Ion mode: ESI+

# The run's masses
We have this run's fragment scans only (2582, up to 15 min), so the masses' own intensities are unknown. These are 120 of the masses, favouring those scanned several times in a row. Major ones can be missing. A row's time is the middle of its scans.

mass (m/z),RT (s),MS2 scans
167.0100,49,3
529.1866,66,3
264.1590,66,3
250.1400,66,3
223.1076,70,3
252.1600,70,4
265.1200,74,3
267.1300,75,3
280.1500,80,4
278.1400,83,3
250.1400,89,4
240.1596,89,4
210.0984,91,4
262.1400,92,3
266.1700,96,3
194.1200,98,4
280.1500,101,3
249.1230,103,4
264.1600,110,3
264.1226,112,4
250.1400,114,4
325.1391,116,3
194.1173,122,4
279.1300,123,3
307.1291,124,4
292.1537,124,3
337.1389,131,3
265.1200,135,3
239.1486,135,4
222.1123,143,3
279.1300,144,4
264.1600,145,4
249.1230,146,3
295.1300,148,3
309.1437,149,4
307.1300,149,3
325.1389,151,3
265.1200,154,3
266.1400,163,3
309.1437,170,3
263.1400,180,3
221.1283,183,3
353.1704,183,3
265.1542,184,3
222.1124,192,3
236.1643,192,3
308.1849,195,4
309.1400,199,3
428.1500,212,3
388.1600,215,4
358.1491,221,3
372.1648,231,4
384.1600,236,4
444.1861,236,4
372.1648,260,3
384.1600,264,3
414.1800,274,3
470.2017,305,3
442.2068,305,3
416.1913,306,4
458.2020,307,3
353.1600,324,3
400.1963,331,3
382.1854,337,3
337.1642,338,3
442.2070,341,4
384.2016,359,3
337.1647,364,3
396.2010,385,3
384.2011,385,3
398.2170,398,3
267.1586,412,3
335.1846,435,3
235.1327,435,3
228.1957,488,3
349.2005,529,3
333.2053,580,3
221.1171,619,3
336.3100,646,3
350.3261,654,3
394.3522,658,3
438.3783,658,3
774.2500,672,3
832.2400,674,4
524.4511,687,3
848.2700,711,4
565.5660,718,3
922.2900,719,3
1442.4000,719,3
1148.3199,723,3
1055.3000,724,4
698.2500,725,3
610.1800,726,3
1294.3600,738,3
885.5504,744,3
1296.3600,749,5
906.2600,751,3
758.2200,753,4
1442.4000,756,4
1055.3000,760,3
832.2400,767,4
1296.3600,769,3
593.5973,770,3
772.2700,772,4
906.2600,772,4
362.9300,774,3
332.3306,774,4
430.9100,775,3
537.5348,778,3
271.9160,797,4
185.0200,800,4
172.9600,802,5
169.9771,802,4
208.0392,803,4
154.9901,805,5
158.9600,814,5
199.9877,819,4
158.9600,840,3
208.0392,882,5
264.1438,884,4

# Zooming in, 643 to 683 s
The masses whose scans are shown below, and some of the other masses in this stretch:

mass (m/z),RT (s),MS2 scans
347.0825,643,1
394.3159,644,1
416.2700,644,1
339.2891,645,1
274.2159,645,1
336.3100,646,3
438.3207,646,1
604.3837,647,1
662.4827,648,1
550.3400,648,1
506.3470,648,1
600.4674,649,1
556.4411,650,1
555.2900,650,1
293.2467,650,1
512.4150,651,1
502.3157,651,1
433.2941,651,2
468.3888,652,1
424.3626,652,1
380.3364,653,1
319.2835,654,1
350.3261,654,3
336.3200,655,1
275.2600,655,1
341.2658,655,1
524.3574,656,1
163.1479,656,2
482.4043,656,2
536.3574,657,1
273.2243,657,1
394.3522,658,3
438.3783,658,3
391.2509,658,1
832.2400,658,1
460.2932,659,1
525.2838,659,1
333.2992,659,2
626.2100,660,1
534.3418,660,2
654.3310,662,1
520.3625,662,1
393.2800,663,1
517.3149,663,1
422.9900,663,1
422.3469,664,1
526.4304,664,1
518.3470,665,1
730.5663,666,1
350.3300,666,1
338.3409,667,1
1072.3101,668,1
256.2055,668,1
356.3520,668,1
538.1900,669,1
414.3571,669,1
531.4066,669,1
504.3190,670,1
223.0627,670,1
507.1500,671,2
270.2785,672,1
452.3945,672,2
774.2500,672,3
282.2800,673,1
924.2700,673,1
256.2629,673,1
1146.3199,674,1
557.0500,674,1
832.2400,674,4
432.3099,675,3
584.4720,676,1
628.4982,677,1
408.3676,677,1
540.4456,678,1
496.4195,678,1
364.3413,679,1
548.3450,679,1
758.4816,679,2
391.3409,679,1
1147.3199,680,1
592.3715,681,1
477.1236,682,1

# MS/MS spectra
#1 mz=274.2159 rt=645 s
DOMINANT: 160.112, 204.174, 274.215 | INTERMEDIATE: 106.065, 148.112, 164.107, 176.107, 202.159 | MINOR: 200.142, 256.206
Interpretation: Composition C18H28NO+; not identified further. (p = 0.97).
Peak assignments: 106.065 = C7H8N+; 148.112 = C10H14N+; 160.112 = C11H14N+; 164.107 = C10H14NO+; 176.107 = C11H14NO+ (loss of C7H14); 200.142 = C14H18N+ (loss of C4H10O); 202.159 = C14H20N+ (loss of C4H8O); 204.174 = C14H22N+ (loss of C4H6O); 256.206 = C18H26N+ (loss of H2O); 274.215 = C18H28NO+ (precursor)

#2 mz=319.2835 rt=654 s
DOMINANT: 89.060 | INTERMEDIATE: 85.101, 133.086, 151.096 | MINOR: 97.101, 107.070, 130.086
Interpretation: C18H38O4, [M+H]+: Triethylene Glycol Monododecyl Ether or an isomer (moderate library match). CCCCCCCCCCCCOCCOCCOCCO The spectrum does not place double bonds or branches.
Peak assignments: 85.101 = C6H13+; 97.101 = C7H13+; 107.070 = C4H11O3+; 151.096 = C6H15O4+

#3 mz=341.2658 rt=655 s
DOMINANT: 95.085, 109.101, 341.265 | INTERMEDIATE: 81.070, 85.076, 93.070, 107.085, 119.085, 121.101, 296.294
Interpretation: Appears at about the same time as scan 2, and the two masses fit one molecule, C18H38O4, as [M+H]+ there and [M+Na]+ here. So this ion is probably C18H38NaO4+.
Peak assignments: 81.070 = C6H9+; 93.070 = C7H9+; 95.085 = C7H11+; 107.085 = C8H11+; 109.101 = C8H13+; 119.085 = C9H11+; 121.101 = C9H13+; 341.265 = C18H38NaO4+ (precursor)

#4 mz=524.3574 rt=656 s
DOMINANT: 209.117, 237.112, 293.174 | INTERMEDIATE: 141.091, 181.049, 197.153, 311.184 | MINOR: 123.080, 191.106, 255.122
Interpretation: Best ion formula, uncertain: C29H50NO7+. (p = 0.85).
Peak assignments: 123.080 = C8H11O+; 141.091 = C8H13O2+; 181.049 = C9H9O4+; 191.106 = C12H15O2+; 197.153 = C12H21O2+; 209.117 = C12H17O3+; 237.112 = C13H17O4+; 255.122 = C13H19O5+; 293.174 = C17H25O4+; 311.184 = C17H27O5+

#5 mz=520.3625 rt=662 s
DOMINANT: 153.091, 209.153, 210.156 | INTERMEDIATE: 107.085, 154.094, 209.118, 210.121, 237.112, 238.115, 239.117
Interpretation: C30H50NO6+; most likely C30H46O6 as [M+NH4]+. No structure assigned. (p = 0.94).
Peak assignments: 107.085 = C8H11+; 153.091 = C9H13O2+; 209.153 = C13H21O2+; 237.112 = C13H17O4+

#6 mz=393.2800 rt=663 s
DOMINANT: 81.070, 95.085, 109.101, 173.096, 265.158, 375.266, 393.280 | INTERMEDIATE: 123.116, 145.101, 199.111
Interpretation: Composition C27H37O2+; not identified further. (p = 0.97).
Peak assignments: 81.070 = C6H9+; 95.085 = C7H11+; 109.101 = C8H13+; 123.116 = C9H15+; 145.101 = C11H13+; 173.096 = C12H13O+; 199.111 = C14H15O+; 265.158 = C19H21O+; 393.280 = C27H37O2+ (precursor)

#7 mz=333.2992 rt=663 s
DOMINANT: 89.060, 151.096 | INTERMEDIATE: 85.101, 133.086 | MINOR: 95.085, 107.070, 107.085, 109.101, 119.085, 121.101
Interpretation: [M+H]+ of C19H40O4; a weak lead is 2-[2-(2-tridecoxyethoxy)ethoxy]ethanol, CCCCCCCCCCCCCOCCOCCOCCO or something close to it. (p = 0.51). Class: Organooxygen compounds.
Peak assignments: 85.101 = C6H13+; 95.085 = C7H11+; 107.070 = C4H11O3+; 107.085 = C8H11+; 109.101 = C8H13+; 119.085 = C9H11+; 121.101 = C9H13+; 151.096 = C6H15O4+
Structure candidates for C19H40O4 [M+H]+, most likely first: 2-[2-(2-tridecoxyethoxy)ethoxy]ethanol, CCCCCCCCCCCCCOCCOCCOCCO (18%); other (82%)

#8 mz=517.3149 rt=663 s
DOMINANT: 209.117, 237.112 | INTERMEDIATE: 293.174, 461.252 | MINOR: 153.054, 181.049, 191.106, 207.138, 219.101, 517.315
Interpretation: C30H45O7+; most likely C30H44O7 as [M+H]+. No structure assigned. (p = 0.72).
Peak assignments: 153.054 = C8H9O3+; 181.049 = C9H9O4+; 191.106 = C12H15O2+; 209.117 = C12H17O3+; 237.112 = C13H17O4+; 293.174 = C17H25O4+; 461.252 = C26H37O7+ (loss of C4H8); 517.315 = C30H45O7+ (precursor)

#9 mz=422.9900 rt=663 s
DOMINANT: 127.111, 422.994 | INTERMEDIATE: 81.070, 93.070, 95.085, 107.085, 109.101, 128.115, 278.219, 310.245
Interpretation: Small ions: 127.111 C8H15O+, 109.101 C8H13+, 107.085 C8H11+, 95.085 C7H11+, 93.070 C7H9+, 81.070 C6H9+.

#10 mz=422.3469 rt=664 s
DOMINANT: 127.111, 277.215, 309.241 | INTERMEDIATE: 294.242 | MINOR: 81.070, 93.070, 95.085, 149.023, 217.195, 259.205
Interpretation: C22H48NO6+; most likely C22H44O6 as [M+NH4]+. No structure assigned. A better scan would help confirm this. (p = 0.78).
Peak assignments: 81.070 = C6H9+; 93.070 = C7H9+; 95.085 = C7H11+; 127.111 = C8H15O+; 217.195 = C16H25+; 309.241 = C19H33O3+
Structure candidates for C22H44O6 [M+NH4]+, most likely first: 2-[2-[2-(2-dodecoxyethoxy)ethoxy]ethoxy]ethyl acetate, CCCCCCCCCCCCOCCOCCOCCOCCOC(C)=O (19%); methyl 3-[2-[2-(2-dodecoxyethoxy)ethoxy]ethoxy]propanoate, CCCCCCCCCCCCOCCOCCOCCOCCC(=O)OC (11%); other (70%)

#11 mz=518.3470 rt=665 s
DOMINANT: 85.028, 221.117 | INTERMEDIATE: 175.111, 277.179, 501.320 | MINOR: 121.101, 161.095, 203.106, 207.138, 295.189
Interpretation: C30H48NO6+; most likely C30H44O6 as [M+NH4]+. No structure assigned. (p = 0.84).
Peak assignments: 85.028 = C4H5O2+; 121.101 = C9H13+; 161.095 = C11H13O+; 175.111 = C12H15O+; 203.106 = C13H15O2+; 207.138 = C13H19O2+; 221.117 = C13H17O3+; 277.179 = C17H25O3+; 295.189 = C17H27O4+; 501.320 = C30H45O6+ (loss of NH3)

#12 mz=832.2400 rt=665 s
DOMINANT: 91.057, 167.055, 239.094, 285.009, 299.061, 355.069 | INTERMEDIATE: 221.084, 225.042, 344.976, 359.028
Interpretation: Likely siloxane background ion. (p = 0.95)

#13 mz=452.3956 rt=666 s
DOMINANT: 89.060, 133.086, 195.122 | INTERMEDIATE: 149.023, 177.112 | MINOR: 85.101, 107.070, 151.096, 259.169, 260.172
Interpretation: C24H54NO6+; most likely C24H50O6 as [M+NH4]+. No structure assigned. (p = 0.88).
Peak assignments: 107.070 = C4H11O3+; 151.096 = C6H15O4+; 195.122 = C8H19O5+
Structure candidates for C24H50O6 [M+NH4]+, most likely first: CCCCCCCCCCCCCCOCCOCCOCCOCCOCCO (10%); other (90%)

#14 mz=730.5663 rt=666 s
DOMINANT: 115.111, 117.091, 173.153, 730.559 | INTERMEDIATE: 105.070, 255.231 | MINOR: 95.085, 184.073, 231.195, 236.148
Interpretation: Small ions: 173.153 C10H21O2+, 117.091 C6H13O2+, 115.111 C7H15O+, 105.070 C8H9+, 95.085 C7H11+.

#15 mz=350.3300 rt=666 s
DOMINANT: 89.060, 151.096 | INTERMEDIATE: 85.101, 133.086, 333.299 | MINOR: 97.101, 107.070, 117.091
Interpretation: Small ions: 133.086 C6H13O3+, 107.070 C4H11O3+, 89.060 C4H9O2+, 85.101 C6H13+. Possible markers: 133.086 (polyethylene glycol unit), 89.060 (polyethylene glycol unit).

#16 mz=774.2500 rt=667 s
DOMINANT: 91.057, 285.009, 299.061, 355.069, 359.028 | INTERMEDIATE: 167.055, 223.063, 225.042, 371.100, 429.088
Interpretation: Likely siloxane background ion. (p = 0.95)

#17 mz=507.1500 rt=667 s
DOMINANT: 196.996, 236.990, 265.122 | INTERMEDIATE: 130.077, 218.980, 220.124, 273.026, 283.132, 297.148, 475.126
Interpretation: Probably not a sample metabolite as such: calcium adduct ion, CaC15H35N2O12S+. (p = 0.63)

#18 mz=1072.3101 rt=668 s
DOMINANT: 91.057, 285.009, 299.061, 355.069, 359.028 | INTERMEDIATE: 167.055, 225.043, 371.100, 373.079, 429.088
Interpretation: Likely siloxane background ion. (p = 0.95)

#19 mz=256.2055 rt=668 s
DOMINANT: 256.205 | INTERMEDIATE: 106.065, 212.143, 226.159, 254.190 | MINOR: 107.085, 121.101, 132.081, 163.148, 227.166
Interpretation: Composition C18H26N+; not identified further. (p = 0.93).
Peak assignments: 106.065 = C7H8N+; 107.085 = C8H11+; 121.101 = C9H13+; 132.081 = C9H10N+; 163.148 = C12H19+ (loss of C6H7N); 212.143 = C15H18N+ (loss of C3H8); 226.159 = C16H20N+ (loss of C2H6); 227.166 = C16H21N+•; 256.205 = C18H26N+ (precursor)

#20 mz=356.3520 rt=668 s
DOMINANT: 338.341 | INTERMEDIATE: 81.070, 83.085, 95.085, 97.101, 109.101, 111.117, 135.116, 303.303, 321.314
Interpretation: Composition C22H46NO2+; not identified further. (p = 1.00). Class: Fatty Acyls.
Peak assignments: 81.070 = C6H9+; 83.085 = C6H11+; 95.085 = C7H11+; 97.101 = C7H13+; 109.101 = C8H13+; 111.117 = C8H15+; 135.116 = C10H15+; 303.303 = C22H39+ (loss of 2 H2O + NH3); 321.314 = C22H41O+ (loss of H2O + NH3); 338.341 = C22H44NO+ (loss of H2O)

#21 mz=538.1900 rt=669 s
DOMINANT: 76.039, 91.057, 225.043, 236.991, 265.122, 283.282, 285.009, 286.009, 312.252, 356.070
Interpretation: Small ions: 76.039 C2H6NO2+.

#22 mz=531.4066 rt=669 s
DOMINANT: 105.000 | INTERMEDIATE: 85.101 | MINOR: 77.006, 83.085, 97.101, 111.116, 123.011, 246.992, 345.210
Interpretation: C30H59O5S+; most likely C30H58O5S as [M+H]+. No structure assigned. (p = 0.96). Class: Carboxylic acids and derivatives.
Peak assignments: 77.006 = C2H5OS+; 85.101 = C6H13+; 97.101 = C7H13+; 105.000 = C3H5O2S+; 111.116 = C8H15+; 123.011 = C3H7O3S+
Structure candidates for C30H58O5S [M+H]+, most likely first: Didodecyl 3,3'-sulphinylbispropionate, CCCCCCCCCCCCOC(=O)CC[S+]([O-])CCC(=O)OCCCCCCCCCCCC (44%); CCCCCCCCCCCCOC(=O)CCSCCC(=O)OCCCCCCC(O)CCCCC (4%); CCCCCCCCCCCCOC(=O)CCSCC(O)C(=O)OCCCCCCCCCCCC (3%); CCCCCCCCCCCCOC(=O)CCSCCC(=O)OCCCCCCCCCCCCO (in silico) (3%); other (46%)

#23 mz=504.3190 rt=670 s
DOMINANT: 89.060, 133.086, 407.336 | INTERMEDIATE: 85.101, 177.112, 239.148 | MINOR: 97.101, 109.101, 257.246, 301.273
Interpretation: Likely C12-alkyl-5-ethoxy-sulfate, CCCCCCCCCCCCOCCOCCOCCOCCOCCOS(=O)(=O)O or a close isomer (C22H46O9S, [M+NH4]+). (p = 0.74). Class: Organic sulfuric acids and derivatives.
Peak assignments: 85.101 = C6H13+; 89.060 = C4H9O2+; 97.101 = C7H13+; 133.086 = C6H13O3+; 177.112 = C8H17O4+; 239.148 = C10H23O6+; 407.336 = C22H47O6+ (loss of H3NO3S)

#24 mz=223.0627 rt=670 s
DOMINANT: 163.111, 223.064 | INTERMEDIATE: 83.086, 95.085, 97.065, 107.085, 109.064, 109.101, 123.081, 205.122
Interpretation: Small ions: 109.064 C7H9O+, 107.085 C8H11+, 97.065 C6H9O+, 95.085 C7H11+.

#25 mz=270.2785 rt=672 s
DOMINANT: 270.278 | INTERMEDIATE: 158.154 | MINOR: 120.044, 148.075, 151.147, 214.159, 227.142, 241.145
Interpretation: C17H36NO+; most likely C17H35NO as [M+H]+. No structure assigned. (p = 0.89).
Peak assignments: 158.154 = C9H20NO+; 270.278 = C17H36NO+ (precursor)
Structure candidates for C17H35NO [M+H]+, most likely first: N-octylnonanamide, CCCCCCCCNC(=O)CCCCCCCC (42%); 7-methyl-N-octyloctanamide, CCCCCCCCNC(=O)CCCCCC(C)C (4%); other (54%)

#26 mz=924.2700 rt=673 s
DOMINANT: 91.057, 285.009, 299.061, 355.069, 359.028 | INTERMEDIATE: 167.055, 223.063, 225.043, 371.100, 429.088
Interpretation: Likely siloxane background ion. (p = 0.95)

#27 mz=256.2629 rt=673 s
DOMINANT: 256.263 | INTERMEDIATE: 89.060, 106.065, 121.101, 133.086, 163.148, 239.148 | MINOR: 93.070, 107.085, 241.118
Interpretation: Composition C16H34NO+; not identified further. A better scan would help confirm this.

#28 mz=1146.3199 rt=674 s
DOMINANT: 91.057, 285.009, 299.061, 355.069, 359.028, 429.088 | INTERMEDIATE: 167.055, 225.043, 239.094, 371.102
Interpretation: Likely siloxane background ion. (p = 0.95)

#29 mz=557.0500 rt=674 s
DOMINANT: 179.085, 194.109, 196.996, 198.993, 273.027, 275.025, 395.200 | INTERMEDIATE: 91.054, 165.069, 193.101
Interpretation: Small ions: 91.054 C7H7+. Possible markers: 91.054 (benzyl or tropylium).

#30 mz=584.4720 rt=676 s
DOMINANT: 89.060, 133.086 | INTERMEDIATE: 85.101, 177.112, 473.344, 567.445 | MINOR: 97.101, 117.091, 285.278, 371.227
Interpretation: [M+NH4]+ of C30H62O9; a weak lead is CCCCCCCCCCCCCCOCCOCCOCCOCCOCCOCCOCCOCCO or something close to it. (p = 0.65). Class: Organooxygen compounds.
Peak assignments: 85.101 = C6H13+; 89.060 = C4H9O2+; 97.101 = C7H13+; 117.091 = C6H13O2+; 133.086 = C6H13O3+; 177.112 = C8H17O4+; 285.278 = C18H37O2+; 371.227 = C16H35O9+; 567.445 = C30H63O9+ (loss of NH3)

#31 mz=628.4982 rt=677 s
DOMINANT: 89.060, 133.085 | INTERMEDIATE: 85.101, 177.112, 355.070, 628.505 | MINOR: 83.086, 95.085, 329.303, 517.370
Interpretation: [M+NH4]+ of C32H66O10; a weak lead is CCCCCCCCCCCCCCOCCOCCOCCOCCOCCOCCOCCOCCOCCO or something close to it. (p = 0.60). Class: Organooxygen compounds.
Peak assignments: 83.086 = C6H11+; 85.101 = C6H13+; 89.060 = C4H9O2+; 95.085 = C7H11+; 133.085 = C6H13O3+; 177.112 = C8H17O4+; 628.505 = C32H70NO10+ (precursor)

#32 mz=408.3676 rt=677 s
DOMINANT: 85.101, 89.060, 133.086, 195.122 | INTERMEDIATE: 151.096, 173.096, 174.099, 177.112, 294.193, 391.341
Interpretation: [M+NH4]+ of C22H46O5; a weak lead is 2-[2-[2-(2-tetradecoxyethoxy)ethoxy]ethoxy]ethanol, CCCCCCCCCCCCCCOCCOCCOCCOCCO or something close to it. (p = 0.67). Class: Organooxygen compounds.
Peak assignments: 85.101 = C6H13+; 151.096 = C6H15O4+; 195.122 = C8H19O5+; 391.341 = C22H47O5+ (loss of NH3)

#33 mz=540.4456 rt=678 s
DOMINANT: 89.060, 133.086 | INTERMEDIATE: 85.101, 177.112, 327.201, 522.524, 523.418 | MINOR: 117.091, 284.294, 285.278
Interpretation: [M+NH4]+ of C28H58O8; a weak lead is CCCCCCCCCCCCCCOCCOCCOCCOCCOCCOCCOCCO or something close to it. (p = 0.51). Class: Organooxygen compounds.
Peak assignments: 85.101 = C6H13+; 117.091 = C6H13O2+; 284.294 = C18H38NO+; 285.278 = C18H37O2+; 327.201 = C14H31O8+; 523.418 = C28H59O8+ (loss of NH3)

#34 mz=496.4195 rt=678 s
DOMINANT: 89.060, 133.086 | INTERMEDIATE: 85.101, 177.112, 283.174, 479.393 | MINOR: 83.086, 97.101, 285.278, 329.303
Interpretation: [M+NH4]+ of C26H54O7; a weak lead is 3,6,9,12,15,18-Hexaoxadotriacontan-1-ol, CCCCCCCCCCCCCCOCCOCCOCCOCCOCCOCCO or something close to it. (p = 0.59). Class: Organooxygen compounds.
Peak assignments: 83.086 = C6H11+; 85.101 = C6H13+; 283.174 = C12H27O7+; 479.393 = C26H55O7+ (loss of NH3)

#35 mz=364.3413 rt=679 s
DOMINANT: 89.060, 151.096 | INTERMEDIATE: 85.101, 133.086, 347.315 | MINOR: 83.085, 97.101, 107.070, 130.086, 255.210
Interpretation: [M+NH4]+ of C20H42O4; a weak lead is 2-[2-(2-tetradecoxyethoxy)ethoxy]ethanol, CCCCCCCCCCCCCCOCCOCCOCCO or something close to it. (p = 0.61). Class: Organooxygen compounds.
Peak assignments: 85.101 = C6H13+; 107.070 = C4H11O3+; 151.096 = C6H15O4+; 347.315 = C20H43O4+ (loss of NH3)

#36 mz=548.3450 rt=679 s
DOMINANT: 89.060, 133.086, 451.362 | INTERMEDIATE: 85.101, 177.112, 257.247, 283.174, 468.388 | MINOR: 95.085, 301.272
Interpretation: [M+NH4]+ of C24H50O10S; a weak lead is CCCCCCCCCCCCOCCOCCOCCOCCOCCOCCOS(=O)(=O)O or something close to it. (p = 0.70). Class: Organic sulfuric acids and derivatives.
Peak assignments: 85.101 = C6H13+; 89.060 = C4H9O2+; 95.085 = C7H11+; 133.086 = C6H13O3+; 177.112 = C8H17O4+; 257.247 = C16H33O2+; 283.174 = C12H27O7+; 301.272 = C18H37O3+; 451.362 = C24H51O7+ (loss of H3NO3S)

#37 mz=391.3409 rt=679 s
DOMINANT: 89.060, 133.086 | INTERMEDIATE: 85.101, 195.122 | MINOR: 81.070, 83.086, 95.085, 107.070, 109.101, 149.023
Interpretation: Appears at about the same time as scan 32, and the two masses fit one molecule, C22H46O5, as [M+NH4]+ there and [M+H]+ here. [M+H]+ of C22H46O5; a weak lead is 2-[2-[2-(2-tetradecoxyethoxy)ethoxy]ethoxy]ethanol, CCCCCCCCCCCCCCOCCOCCOCCOCCO or something close to it. (p = 0.69). Class: Organooxygen compounds.
Peak assignments: 81.070 = C6H9+; 83.086 = C6H11+; 85.101 = C6H13+; 95.085 = C7H11+; 107.070 = C4H11O3+; 109.101 = C8H13+; 195.122 = C8H19O5+

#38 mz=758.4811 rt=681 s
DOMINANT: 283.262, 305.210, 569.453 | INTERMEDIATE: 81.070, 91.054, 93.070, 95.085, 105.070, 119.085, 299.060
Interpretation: Small ions: 119.085 C9H11+, 105.070 C8H9+, 95.085 C7H11+, 93.070 C7H9+, 91.054 C7H7+, 81.070 C6H9+. Possible markers: 91.054 (benzyl or tropylium).

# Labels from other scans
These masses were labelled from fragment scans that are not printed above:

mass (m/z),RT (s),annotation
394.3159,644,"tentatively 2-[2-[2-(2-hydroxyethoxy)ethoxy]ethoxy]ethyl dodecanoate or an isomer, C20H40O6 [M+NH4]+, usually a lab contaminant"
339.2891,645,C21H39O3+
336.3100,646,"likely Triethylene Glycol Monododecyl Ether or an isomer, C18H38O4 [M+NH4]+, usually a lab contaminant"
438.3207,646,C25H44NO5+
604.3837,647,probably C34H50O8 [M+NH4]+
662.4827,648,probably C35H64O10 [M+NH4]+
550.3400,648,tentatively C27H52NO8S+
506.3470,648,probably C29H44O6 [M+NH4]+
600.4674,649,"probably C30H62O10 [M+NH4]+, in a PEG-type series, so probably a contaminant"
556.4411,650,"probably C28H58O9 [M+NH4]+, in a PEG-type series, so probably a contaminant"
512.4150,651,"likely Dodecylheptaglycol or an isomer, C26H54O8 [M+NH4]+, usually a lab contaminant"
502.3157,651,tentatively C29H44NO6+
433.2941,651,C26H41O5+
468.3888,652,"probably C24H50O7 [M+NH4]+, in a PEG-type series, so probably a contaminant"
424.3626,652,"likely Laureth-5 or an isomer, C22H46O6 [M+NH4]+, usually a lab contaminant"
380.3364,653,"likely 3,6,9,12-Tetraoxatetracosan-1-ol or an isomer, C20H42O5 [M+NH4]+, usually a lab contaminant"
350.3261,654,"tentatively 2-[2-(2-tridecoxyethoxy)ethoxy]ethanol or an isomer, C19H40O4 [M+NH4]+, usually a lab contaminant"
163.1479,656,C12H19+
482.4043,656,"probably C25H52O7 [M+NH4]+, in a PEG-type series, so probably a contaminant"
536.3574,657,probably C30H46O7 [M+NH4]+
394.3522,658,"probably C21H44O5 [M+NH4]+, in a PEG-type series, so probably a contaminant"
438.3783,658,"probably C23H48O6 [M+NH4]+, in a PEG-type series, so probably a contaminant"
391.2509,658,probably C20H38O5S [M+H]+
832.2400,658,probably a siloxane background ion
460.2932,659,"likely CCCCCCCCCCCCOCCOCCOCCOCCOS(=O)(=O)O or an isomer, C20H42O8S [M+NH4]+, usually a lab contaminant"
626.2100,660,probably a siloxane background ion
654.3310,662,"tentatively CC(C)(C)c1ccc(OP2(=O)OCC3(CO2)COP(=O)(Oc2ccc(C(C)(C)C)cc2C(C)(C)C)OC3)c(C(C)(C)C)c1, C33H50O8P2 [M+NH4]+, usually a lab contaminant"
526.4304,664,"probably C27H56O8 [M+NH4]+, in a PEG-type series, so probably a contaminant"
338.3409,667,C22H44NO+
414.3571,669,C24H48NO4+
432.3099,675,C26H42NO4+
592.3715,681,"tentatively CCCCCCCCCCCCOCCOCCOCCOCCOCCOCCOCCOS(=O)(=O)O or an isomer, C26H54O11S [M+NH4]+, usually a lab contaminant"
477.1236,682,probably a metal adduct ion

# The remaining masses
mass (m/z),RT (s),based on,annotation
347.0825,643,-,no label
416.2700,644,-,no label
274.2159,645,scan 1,C18H28NO+
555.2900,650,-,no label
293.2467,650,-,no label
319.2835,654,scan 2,"tentatively Triethylene Glycol Monododecyl Ether or an isomer, C18H38O4 [M+H]+, usually a lab contaminant"
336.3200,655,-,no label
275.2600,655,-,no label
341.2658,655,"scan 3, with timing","probably [M+Na]+ of the molecule that gives 319.2835 (tentatively Triethylene Glycol Monododecyl Ether or an isomer), usually a lab contaminant"
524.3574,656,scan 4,tentatively C29H50NO7+
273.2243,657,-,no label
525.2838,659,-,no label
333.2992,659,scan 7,"tentatively 2-[2-(2-tridecoxyethoxy)ethoxy]ethanol or an isomer, C19H40O4 [M+H]+, usually a lab contaminant"
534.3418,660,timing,probably [M+NH4]+ of the molecule that gives 517.3149 (C30H44O7)
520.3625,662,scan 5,probably C30H46O6 [M+NH4]+
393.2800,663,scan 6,C27H37O2+
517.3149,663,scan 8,probably C30H44O7 [M+H]+
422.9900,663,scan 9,no label
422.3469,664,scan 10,probably C22H44O6 [M+NH4]+
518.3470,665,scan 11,probably C30H44O6 [M+NH4]+
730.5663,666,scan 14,no label
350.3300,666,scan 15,no label
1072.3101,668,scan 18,probably a siloxane background ion
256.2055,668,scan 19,C18H26N+
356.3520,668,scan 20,C22H46NO2+
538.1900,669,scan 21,no label
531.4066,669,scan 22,probably C30H58O5S [M+H]+
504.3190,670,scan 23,"likely C12-alkyl-5-ethoxy-sulfate or an isomer, C22H46O9S [M+NH4]+, usually a lab contaminant"
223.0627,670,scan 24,no label
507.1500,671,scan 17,probably a calcium adduct ion
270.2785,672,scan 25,probably C17H35NO [M+H]+
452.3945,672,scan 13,"probably C24H50O6 [M+NH4]+, in a PEG-type series, so probably a contaminant"
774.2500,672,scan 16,probably a siloxane background ion
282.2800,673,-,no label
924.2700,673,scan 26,probably a siloxane background ion
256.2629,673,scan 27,probably C16H34NO+
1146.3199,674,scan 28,probably a siloxane background ion
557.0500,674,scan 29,no label
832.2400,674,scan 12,probably a siloxane background ion
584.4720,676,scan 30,"tentatively CCCCCCCCCCCCCCOCCOCCOCCOCCOCCOCCOCCOCCO or an isomer, C30H62O9 [M+NH4]+, usually a lab contaminant"
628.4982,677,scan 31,"tentatively CCCCCCCCCCCCCCOCCOCCOCCOCCOCCOCCOCCOCCOCCO or an isomer, C32H66O10 [M+NH4]+, usually a lab contaminant"
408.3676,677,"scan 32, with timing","probably [M+NH4]+ of the molecule that gives 391.3409 (C22H46O5), usually a lab contaminant"
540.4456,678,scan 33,"tentatively CCCCCCCCCCCCCCOCCOCCOCCOCCOCCOCCOCCO or an isomer, C28H58O8 [M+NH4]+, usually a lab contaminant"
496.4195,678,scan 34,"tentatively 3,6,9,12,15,18-Hexaoxadotriacontan-1-ol or an isomer, C26H54O7 [M+NH4]+, usually a lab contaminant"
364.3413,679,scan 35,"tentatively 2-[2-(2-tetradecoxyethoxy)ethoxy]ethanol or an isomer, C20H42O4 [M+NH4]+, usually a lab contaminant"
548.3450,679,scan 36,"tentatively CCCCCCCCCCCCOCCOCCOCCOCCOCCOCCOS(=O)(=O)O or an isomer, C24H50O10S [M+NH4]+, usually a lab contaminant"
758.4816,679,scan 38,no label
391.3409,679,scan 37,"tentatively 2-[2-[2-(2-tetradecoxyethoxy)ethoxy]ethoxy]ethanol or an isomer, C22H46O5 [M+H]+, usually a lab contaminant"
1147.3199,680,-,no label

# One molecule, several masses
- At 654 s, 2 masses probably come from one molecule, tentatively Triethylene Glycol Monododecyl Ether or an isomer (C18H38O4), usually a lab contaminant: 319.2835 [M+H]+ and 341.2658 [M+Na]+.
- At 663 s, 2 masses probably come from one molecule, C30H44O7: 517.3149 [M+H]+ and 534.3418 [M+NH4]+.
- At 679 s, 2 masses probably come from one molecule, tentatively 2-[2-[2-(2-tetradecoxyethoxy)ethoxy]ethoxy]ethanol or an isomer (C22H46O5), usually a lab contaminant: 391.3409 [M+H]+ and 408.3676 [M+NH4]+.